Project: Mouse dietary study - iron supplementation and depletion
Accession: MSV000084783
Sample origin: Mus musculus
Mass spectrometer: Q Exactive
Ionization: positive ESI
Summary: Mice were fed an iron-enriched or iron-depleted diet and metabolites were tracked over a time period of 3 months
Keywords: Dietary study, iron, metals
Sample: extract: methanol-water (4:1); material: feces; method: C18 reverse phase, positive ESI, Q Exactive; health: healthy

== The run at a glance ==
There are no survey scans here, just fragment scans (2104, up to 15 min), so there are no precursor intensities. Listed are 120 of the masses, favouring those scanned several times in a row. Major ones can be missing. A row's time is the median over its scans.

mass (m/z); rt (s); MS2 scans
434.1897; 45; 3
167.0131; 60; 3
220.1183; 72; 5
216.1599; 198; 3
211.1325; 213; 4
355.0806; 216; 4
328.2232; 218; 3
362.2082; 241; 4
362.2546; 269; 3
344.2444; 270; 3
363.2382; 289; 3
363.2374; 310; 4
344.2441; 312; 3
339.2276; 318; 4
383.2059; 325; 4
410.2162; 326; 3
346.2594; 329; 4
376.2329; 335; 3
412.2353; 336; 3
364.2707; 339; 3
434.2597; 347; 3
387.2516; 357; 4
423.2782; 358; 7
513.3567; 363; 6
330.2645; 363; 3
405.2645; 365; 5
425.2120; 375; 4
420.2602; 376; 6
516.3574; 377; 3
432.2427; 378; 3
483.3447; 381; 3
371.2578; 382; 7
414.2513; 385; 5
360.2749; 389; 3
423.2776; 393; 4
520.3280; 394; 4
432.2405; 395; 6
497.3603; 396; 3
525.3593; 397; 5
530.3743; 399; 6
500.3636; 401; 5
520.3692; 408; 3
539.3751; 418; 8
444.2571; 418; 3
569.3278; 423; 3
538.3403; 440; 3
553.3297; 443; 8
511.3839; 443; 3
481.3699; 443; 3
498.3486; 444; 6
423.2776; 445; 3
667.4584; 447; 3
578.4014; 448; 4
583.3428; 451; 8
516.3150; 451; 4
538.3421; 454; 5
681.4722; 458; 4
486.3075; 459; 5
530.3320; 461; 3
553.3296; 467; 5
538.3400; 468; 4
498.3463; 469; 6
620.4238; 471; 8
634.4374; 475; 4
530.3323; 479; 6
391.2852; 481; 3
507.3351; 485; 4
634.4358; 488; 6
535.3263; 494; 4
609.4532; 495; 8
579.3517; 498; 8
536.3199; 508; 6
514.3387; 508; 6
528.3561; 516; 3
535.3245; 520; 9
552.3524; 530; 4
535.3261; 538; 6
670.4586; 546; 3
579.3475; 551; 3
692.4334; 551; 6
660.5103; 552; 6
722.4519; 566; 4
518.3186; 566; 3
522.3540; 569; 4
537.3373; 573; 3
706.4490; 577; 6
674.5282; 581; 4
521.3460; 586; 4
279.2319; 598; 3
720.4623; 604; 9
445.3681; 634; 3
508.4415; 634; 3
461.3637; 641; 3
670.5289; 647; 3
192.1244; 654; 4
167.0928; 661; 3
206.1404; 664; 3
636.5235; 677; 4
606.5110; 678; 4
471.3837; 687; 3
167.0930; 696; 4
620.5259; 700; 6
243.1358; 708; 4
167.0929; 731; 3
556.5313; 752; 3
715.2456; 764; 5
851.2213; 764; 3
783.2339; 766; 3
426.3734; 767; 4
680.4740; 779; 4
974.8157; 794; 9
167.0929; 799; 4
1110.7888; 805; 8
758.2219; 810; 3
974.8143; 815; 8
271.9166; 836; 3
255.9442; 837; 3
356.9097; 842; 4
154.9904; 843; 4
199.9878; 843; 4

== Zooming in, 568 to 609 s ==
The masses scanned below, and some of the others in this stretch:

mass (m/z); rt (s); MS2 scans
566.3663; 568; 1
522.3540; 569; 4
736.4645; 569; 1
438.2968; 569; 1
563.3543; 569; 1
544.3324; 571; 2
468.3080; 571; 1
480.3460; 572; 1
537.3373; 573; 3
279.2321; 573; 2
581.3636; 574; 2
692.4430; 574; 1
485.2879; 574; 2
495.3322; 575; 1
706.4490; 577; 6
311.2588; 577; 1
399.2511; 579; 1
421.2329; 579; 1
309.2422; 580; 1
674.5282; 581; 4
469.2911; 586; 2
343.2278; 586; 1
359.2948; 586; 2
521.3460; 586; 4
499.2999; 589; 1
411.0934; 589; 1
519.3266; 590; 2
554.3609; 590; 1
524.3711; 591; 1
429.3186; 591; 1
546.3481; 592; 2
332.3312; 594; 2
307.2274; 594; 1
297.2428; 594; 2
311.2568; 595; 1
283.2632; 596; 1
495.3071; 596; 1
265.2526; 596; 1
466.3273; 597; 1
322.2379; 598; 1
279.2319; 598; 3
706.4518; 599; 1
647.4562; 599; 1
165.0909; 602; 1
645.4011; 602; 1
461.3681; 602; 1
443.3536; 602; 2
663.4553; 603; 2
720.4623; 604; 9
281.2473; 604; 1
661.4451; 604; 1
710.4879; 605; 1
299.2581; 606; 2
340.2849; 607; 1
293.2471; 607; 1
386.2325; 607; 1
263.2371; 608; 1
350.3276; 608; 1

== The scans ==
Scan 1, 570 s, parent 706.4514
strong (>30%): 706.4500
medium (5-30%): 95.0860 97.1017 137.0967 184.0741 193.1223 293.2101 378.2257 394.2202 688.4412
Mass differences fit H2O to 688.4412. Small ions: 137.0967 C9H13O+, 97.1017 C7H13+, 95.0860 C7H11+. Tentative formulas, best first: C37H65NNaO10+ 0.26. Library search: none.

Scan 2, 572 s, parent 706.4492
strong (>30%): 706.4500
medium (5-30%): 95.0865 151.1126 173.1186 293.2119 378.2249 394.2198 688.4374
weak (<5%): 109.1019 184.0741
Tentative formulas, best first: C46H60NO5+ 0.72. Assuming C46H60NO5+: fragment formulas: 688.4374 C46H58NO4+, 394.2198 C28H28NO+, 378.2249 C28H28N+, 293.2119 C18H29O3+, 173.1186 C9H17O3+, 151.1126 C10H15O+, 109.1019 C8H13+, 95.0865 C7H11+. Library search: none.

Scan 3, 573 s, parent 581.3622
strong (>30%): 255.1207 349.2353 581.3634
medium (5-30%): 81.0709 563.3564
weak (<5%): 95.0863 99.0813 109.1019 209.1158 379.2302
Small ions: 109.1019 C8H13+, 99.0813 C6H11O+, 95.0863 C7H11+, 81.0709 C6H9+. No confident formula. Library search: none.

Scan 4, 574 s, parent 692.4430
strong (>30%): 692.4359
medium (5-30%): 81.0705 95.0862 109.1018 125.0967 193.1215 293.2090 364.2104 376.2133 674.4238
Small ions: 125.0967 C8H13O+, 109.1018 C8H13+, 95.0862 C7H11+, 81.0705 C6H9+. No confident formula. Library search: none.

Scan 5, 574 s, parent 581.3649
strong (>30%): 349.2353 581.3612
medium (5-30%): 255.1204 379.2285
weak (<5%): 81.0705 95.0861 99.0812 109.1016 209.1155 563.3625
Small ions: 109.1016 C8H13+, 99.0812 C6H11O+, 95.0861 C7H11+, 81.0705 C6H9+. No confident formula. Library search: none.

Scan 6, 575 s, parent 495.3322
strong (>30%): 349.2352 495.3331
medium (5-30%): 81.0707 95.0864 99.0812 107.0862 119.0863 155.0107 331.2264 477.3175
Small ions: 119.0863 C9H11+, 107.0862 C8H11+, 99.0812 C6H11O+, 95.0864 C7H11+, 81.0707 C6H9+. No confident formula. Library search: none.

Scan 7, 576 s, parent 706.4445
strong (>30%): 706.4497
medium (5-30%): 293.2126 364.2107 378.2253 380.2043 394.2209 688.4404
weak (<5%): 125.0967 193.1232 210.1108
Small ions: 125.0967 C8H13O+. No confident formula. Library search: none.

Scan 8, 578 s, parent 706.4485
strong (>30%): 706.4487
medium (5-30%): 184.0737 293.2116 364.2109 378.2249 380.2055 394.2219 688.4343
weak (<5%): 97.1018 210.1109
Best formula C39H56FN7O4 as [M+H]+; not identified further.
Annotated peaks:
- 706.4487 precursor
- 688.4343 C39H55FN7O3+ (loss of H2O)
- 394.2219 C17H28N7O4+
- 97.1018 C7H13+

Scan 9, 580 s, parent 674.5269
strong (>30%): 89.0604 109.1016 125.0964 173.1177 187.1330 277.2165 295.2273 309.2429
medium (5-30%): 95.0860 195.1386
Small ions: 109.1016 C8H13+, 95.0860 C7H11+, 89.0604 C4H9O2+. Often a marker: 89.0604 (polyethylene glycol unit); isomers are possible. No confident formula. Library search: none.

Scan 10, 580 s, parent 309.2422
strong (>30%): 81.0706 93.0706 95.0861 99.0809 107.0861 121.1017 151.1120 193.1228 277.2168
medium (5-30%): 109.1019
Composition C19H33O3+; not identified further.
Annotated peaks:
- 277.2168 C18H29O2+ (loss of CH4O)
- 193.1228 C12H17O2+ (loss of C7H16O)
- 151.1120 C10H15O+ (loss of C9H18O2)
- 121.1017 C9H13+ (loss of C10H20O3)
- 109.1019 C8H13+
- 107.0861 C8H11+
- 99.0809 C6H11O+
- 95.0861 C7H11+
- 93.0706 C7H9+
- 81.0706 C6H9+

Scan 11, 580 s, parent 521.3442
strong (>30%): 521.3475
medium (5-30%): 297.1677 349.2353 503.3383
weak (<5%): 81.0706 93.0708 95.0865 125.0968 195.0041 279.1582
Best ion formula, uncertain: C28H50NaO7+.
Annotated peaks:
- 521.3475 precursor
- 503.3383 C28H48NaO6+ (loss of H2O)
- 349.2353 C19H34NaO4+ (loss of C9H16O3)
- 297.1677 C14H26NaO5+
- 279.1582 C14H24NaO4+
- 125.0968 C8H13O+
- 95.0865 C7H11+
- 93.0708 C7H9+
- 81.0706 C6H9+

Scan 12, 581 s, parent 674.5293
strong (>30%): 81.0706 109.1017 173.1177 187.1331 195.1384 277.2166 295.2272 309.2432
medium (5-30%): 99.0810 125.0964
Small ions: 109.1017 C8H13+, 99.0810 C6H11O+, 81.0706 C6H9+. No confident formula. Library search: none.

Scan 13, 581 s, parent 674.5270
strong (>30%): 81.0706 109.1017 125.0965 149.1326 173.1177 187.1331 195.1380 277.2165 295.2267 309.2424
Small ions: 149.1326 C11H17+, 109.1017 C8H13+, 81.0706 C6H9+. No confident formula. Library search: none.

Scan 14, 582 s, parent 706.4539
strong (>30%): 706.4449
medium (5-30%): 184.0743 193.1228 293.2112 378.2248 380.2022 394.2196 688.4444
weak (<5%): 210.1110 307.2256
Mass differences fit H2O to 688.4444. Tentative formulas, best first: C34H69NNaO10S+ 0.08. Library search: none.

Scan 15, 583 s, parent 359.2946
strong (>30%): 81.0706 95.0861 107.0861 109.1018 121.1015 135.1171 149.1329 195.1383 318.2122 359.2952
Tentatively Lithocholic acid, CC(CCC(=O)O)C1CCC2C3CCC4CC(O)CCC4(C)C3CCC12C (C24H40O3, [M+H-H2O]+). Class: Steroids and steroid derivatives.
Ranked candidates for C24H40O3 [M+H-H2O]+:
- Lithocholic acid, CC(CCC(=O)O)C1CCC2C3CCC4CC(O)CCC4(C)C3CCC12C, p=0.59
- CC(CCC(=O)O)C1CCC2C3CCC4CCCC(O)C4(C)C3CCC12C, p=0.04
- 7alpha-Hydroxy-5beta-cholan-24-oic Acid, CC(CCC(=O)O)C1CCC2C3C(O)CC4CCCCC4(C)C3CCC12C, p=0.03
- not listed, p=0.34
Annotated peaks:
- 359.2952 precursor
- 195.1383 C12H19O2+ (loss of C12H20)
- 149.1329 C11H17+
- 135.1171 C10H15+
- 121.1015 C9H13+
- 109.1018 C8H13+
- 107.0861 C8H11+
- 95.0861 C7H11+
- 81.0706 C6H9+

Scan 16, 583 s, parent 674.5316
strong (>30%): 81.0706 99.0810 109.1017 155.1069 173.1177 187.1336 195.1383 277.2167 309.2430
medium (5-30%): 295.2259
Small ions: 109.1017 C8H13+, 99.0810 C6H11O+, 81.0706 C6H9+. No confident formula. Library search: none.

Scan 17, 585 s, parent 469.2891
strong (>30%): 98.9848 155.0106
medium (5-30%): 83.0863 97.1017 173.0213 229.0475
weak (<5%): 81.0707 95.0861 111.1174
Small ions: 97.1017 C7H13+, 83.0863 C6H11+. No confident formula. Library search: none.

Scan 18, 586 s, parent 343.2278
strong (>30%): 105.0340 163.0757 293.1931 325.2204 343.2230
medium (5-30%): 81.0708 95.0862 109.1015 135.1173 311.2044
Small ions: 135.1173 C10H15+, 109.1015 C8H13+, 95.0862 C7H11+, 81.0708 C6H9+. No confident formula. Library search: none.

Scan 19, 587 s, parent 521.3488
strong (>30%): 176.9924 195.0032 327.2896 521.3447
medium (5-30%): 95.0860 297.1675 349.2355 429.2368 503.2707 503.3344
Small ions: 95.0860 C7H11+. No confident formula. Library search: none.

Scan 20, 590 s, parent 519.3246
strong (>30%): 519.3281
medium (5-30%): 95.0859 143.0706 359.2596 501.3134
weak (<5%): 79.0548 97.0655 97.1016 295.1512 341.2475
Small ions: 97.1016 C7H13+, 97.0655 C6H9O+, 95.0859 C7H11+, 79.0548 C6H7+. No confident formula. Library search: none.

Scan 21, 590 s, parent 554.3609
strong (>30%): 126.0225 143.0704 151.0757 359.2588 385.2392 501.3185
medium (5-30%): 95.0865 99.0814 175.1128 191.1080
Small ions: 99.0814 C6H11O+, 95.0865 C7H11+. No confident formula. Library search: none.

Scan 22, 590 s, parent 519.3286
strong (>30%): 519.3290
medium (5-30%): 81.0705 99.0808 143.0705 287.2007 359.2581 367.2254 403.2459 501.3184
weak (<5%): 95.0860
Mass differences fit H2O to 501.3184. Tentative formulas, best first: C25H47N2O9+ 0.81. If right, neutral C25H46N2O9, [M+H]+. Assuming C25H47N2O9+: peaks explained: 501.3184 C25H45N2O8+, 403.2459 C19H35N2O7+, 359.2581 C23H35O3+, 143.0705 C7H11O3+, 99.0808 C6H11O+, 95.0860 C7H11+, 81.0705 C6H9+. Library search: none.

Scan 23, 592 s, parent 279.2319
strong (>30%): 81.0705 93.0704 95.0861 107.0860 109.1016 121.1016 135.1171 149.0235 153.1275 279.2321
Composition C18H31O2+; not identified further. Possibly formed in the source.
Annotated peaks:
- 279.2321 precursor
- 153.1275 C10H17O+ (loss of C8H14O)
- 135.1171 C10H15+ (loss of C8H16O2)
- 121.1016 C9H13+ (loss of C9H18O2)
- 109.1016 C8H13+ (loss of C10H18O2)
- 107.0860 C8H11+ (loss of C10H20O2)
- 95.0861 C7H11+ (loss of C11H20O2)
- 93.0704 C7H9+ (loss of C11H22O2)
- 81.0705 C6H9+ (loss of C12H22O2)

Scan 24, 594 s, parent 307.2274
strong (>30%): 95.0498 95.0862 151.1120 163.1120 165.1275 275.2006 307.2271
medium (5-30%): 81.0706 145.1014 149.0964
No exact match. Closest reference: FA 18:3;O2 ([M+H-H2O]+ 293.2111), shifted by +14.0157 (+CH2). Ion formula C19H31O3+. Suggests one more CH2 (methylated form or homolog). The formula is firmer than the structure.
Annotated peaks:
- 307.2271 precursor
- 275.2006 C18H27O2+ (loss of CH4O)
- 165.1275 C11H17O+ (loss of C8H14O2)
- 163.1120 C11H15O+ (loss of C8H16O2)
- 151.1120 C10H15O+ (loss of C9H16O2)
- 149.0964 C10H13O+ (loss of C9H18O2)
- 145.1014 C11H13+ (loss of C8H18O3)
- 95.0862 C7H11+
- 95.0498 C6H7O+
- 81.0706 C6H9+

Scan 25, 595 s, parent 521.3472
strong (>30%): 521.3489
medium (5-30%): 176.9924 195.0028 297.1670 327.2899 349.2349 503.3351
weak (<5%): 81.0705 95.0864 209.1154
Small ions: 95.0864 C7H11+, 81.0705 C6H9+. No confident formula. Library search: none.

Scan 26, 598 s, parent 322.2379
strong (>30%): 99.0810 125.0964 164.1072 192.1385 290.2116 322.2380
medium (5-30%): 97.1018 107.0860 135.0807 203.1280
C19H32NO3+; most likely C19H31NO3 as [M+H]+. No structure assigned. Class: Organooxygen compounds.
Annotated peaks:
- 322.2380 precursor
- 290.2116 C18H28NO2+ (loss of CH4O)
- 192.1385 C12H18NO+ (loss of C7H14O2)
- 164.1072 C10H14NO+ (loss of C9H18O2)
- 135.0807 C9H11O+ (loss of C10H21NO2)
- 125.0964 C8H13O+ (loss of C11H19NO2)
- 107.0860 C8H11+
- 99.0810 C6H11O+
- 97.1018 C7H13+

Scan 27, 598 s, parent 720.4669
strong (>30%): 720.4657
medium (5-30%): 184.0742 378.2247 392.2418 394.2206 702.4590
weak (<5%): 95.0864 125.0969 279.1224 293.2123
Mass differences fit H2O to 702.4590. Tentative formulas, best first: C33H71NO13P+ 0.64; C40H66NO10+ 0.27; C38H67NNaO10+ 0.09. If right, neutral C33H70NO13P, [M+H]+. Assuming C33H71NO13P+: fragment formulas: 702.4590 C33H69NO12P+, 293.2123 C18H29O3+, 279.1224 C15H19O5+, 184.0742 C5H15NO4P+, 125.0969 C8H13O+, 95.0864 C7H11+. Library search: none.

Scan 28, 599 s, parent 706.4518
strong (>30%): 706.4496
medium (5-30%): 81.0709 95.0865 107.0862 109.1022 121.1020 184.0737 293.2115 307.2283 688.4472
Small ions: 121.1020 C9H13+, 109.1022 C8H13+, 107.0862 C8H11+, 95.0865 C7H11+, 81.0709 C6H9+. Tentative formulas, best first: C39H64NO10+ 0.30. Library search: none.

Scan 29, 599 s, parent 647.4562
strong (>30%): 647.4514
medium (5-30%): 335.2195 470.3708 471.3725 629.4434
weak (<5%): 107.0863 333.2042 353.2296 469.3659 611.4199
Small ions: 107.0863 C8H11+. No confident formula. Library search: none.

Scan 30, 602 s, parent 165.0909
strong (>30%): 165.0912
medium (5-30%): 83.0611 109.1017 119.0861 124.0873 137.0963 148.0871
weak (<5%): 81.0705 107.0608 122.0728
Composition C10H13O2+; not identified further. Possibly formed in the source.
Annotated peaks:
- 165.0912 precursor
- 137.0963 C9H13O+ (loss of CO)
- 122.0728 C8H10O+•
- 119.0861 C9H11+ (loss of CH2O2)
- 109.1017 C8H13+ (loss of C2O2)
- 81.0705 C6H9+ (loss of C4H4O2)

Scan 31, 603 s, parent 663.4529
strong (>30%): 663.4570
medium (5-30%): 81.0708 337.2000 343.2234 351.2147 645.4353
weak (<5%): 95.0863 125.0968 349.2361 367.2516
Small ions: 125.0968 C8H13O+, 95.0863 C7H11+, 81.0708 C6H9+. No confident formula. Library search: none.

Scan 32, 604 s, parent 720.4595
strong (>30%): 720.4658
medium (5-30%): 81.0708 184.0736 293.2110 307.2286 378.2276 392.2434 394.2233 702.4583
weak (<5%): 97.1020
[M+H]+ of PC 32:7, C40H66NO8P (rule-based lipid annotation). Sum composition; the individual chains are not resolved.
Annotated peaks:
- 720.4658 precursor
- 392.2434 C22H34NO5+
- 378.2276 C21H32NO5+
- 307.2286 C19H31O3+
- 293.2110 C18H29O3+
- 184.0736 C5H15NO4P+
- 97.1020 C7H13+
- 81.0708 C6H9+

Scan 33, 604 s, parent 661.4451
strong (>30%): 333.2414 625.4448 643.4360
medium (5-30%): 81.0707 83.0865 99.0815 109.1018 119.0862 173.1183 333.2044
Mass differences fit H2O to 643.4360. Small ions: 173.1183 C9H17O3+, 119.0862 C9H11+, 109.1018 C8H13+, 99.0815 C6H11O+, 83.0865 C6H11+, 81.0707 C6H9+. No confident formula. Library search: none.

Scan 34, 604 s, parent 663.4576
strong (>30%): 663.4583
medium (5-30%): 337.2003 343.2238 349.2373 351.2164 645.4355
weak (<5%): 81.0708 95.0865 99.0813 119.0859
Small ions: 119.0859 C9H11+, 99.0813 C6H11O+, 95.0865 C7H11+, 81.0708 C6H9+. No confident formula. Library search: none.

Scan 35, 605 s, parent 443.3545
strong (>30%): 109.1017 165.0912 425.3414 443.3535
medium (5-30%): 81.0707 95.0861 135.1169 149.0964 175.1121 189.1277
Composition C29H47O3+; not identified further. Class: Prenol lipids. A better scan would help confirm this.
Annotated peaks:
- 443.3535 precursor
- 425.3414 C29H45O2+ (loss of H2O)
- 189.1277 C13H17O+
- 175.1121 C12H15O+
- 165.0912 C10H13O2+
- 149.0964 C10H13O+
- 135.1169 C10H15+
- 109.1017 C8H13+
- 95.0861 C7H11+
- 81.0707 C6H9+

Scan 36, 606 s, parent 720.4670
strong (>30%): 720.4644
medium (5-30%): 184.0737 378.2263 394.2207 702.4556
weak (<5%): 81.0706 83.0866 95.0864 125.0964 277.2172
Tentative formulas, best first: C38H67NNaO10+ 0.77. If right, neutral C38H67NO10, [M+Na]+. Assuming C38H67NNaO10+: peaks explained: 702.4556 C38H65NNaO9+, 394.2207 C19H33NNaO6+, 378.2263 C19H33NNaO5+, 277.2172 C18H29O2+, 125.0964 C8H13O+, 95.0864 C7H11+, 83.0866 C6H11+, 81.0706 C6H9+. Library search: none.

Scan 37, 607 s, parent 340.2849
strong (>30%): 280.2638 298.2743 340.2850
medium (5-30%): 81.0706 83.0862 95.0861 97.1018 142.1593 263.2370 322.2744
Composition C20H38NO3+; not identified further.
Annotated peaks:
- 340.2850 precursor
- 322.2744 C20H36NO2+ (loss of H2O)
- 298.2743 C18H36NO2+ (loss of C2H2O)
- 280.2638 C18H34NO+ (loss of C2H4O2)
- 263.2370 C18H31O+ (loss of C2H7NO2)
- 142.1593 C9H20N+ (loss of C11H18O3)
- 97.1018 C7H13+
- 95.0861 C7H11+
- 83.0862 C6H11+
- 81.0706 C6H9+

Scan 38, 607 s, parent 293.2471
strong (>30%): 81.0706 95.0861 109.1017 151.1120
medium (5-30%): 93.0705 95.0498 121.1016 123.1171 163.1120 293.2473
C19H33O2+; most likely C19H32O2 as [M+H]+. No structure assigned. Class: Fatty Acyls.
Annotated peaks:
- 293.2473 precursor
- 163.1120 C11H15O+ (loss of C8H18O)
- 151.1120 C10H15O+ (loss of C9H18O)
- 123.1171 C9H15+ (loss of C10H18O2)
- 121.1016 C9H13+ (loss of C10H20O2)
- 109.1017 C8H13+ (loss of C11H20O2)
- 95.0861 C7H11+ (loss of C12H22O2)
- 95.0498 C6H7O+ (loss of C13H26O)
- 93.0705 C7H9+
- 81.0706 C6H9+

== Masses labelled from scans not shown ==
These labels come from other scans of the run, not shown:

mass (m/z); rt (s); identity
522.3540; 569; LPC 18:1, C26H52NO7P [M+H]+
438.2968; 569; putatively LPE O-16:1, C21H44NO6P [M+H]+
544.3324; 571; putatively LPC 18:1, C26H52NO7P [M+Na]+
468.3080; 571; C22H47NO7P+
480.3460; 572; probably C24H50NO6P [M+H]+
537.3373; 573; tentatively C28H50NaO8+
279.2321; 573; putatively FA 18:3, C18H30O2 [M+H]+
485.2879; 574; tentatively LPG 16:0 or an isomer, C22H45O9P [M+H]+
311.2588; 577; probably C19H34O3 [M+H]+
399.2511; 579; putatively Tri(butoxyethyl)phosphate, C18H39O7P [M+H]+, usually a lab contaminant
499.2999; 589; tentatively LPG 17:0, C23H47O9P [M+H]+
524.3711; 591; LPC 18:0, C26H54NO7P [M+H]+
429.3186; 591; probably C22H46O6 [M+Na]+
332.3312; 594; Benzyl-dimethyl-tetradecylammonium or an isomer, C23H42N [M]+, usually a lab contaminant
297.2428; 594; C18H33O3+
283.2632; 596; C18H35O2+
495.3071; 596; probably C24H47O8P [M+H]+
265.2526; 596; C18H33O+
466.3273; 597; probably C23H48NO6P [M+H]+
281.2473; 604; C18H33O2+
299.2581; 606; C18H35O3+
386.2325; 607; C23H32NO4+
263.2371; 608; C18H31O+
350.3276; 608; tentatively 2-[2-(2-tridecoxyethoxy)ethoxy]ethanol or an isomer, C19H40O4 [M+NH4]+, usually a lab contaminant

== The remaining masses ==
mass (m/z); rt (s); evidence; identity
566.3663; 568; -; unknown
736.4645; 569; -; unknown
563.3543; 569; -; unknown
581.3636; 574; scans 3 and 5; unknown
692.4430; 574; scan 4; unknown
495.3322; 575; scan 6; unknown
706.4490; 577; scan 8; probably C39H56FN7O4 [M+H]+
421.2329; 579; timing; probably [M+Na]+ of the molecule that gives 399.2511 (putatively Tri(butoxyethyl)phosphate), usually a lab contaminant
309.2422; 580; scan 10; C19H33O3+
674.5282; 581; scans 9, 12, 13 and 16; unknown
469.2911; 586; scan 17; unknown
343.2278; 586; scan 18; unknown
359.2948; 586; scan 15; tentatively Lithocholic acid, C24H40O3 [M+H-H2O]+
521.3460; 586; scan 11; tentatively C28H50NaO7+
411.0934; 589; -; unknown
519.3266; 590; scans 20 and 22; unknown
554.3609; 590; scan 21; unknown
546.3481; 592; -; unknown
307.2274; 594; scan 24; C19H31O3+
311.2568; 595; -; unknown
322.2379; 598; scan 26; probably C19H31NO3 [M+H]+
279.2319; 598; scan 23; C18H31O2+
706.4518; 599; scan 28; unknown
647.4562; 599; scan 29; unknown
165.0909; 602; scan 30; C10H13O2+
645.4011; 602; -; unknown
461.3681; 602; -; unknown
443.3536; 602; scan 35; probably C29H47O3+
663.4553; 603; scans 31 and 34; unknown
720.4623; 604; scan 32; PC 32:7, C40H66NO8P [M+H]+
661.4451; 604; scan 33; unknown
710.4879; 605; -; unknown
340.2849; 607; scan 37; C20H38NO3+
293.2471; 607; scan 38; probably C19H32O2 [M+H]+

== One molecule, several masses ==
- At 579 s, 2 masses probably come from one molecule, putatively Tri(butoxyethyl)phosphate (C18H39O7P), usually a lab contaminant: 399.2511 [M+H]+ and 421.2329 [M+Na]+.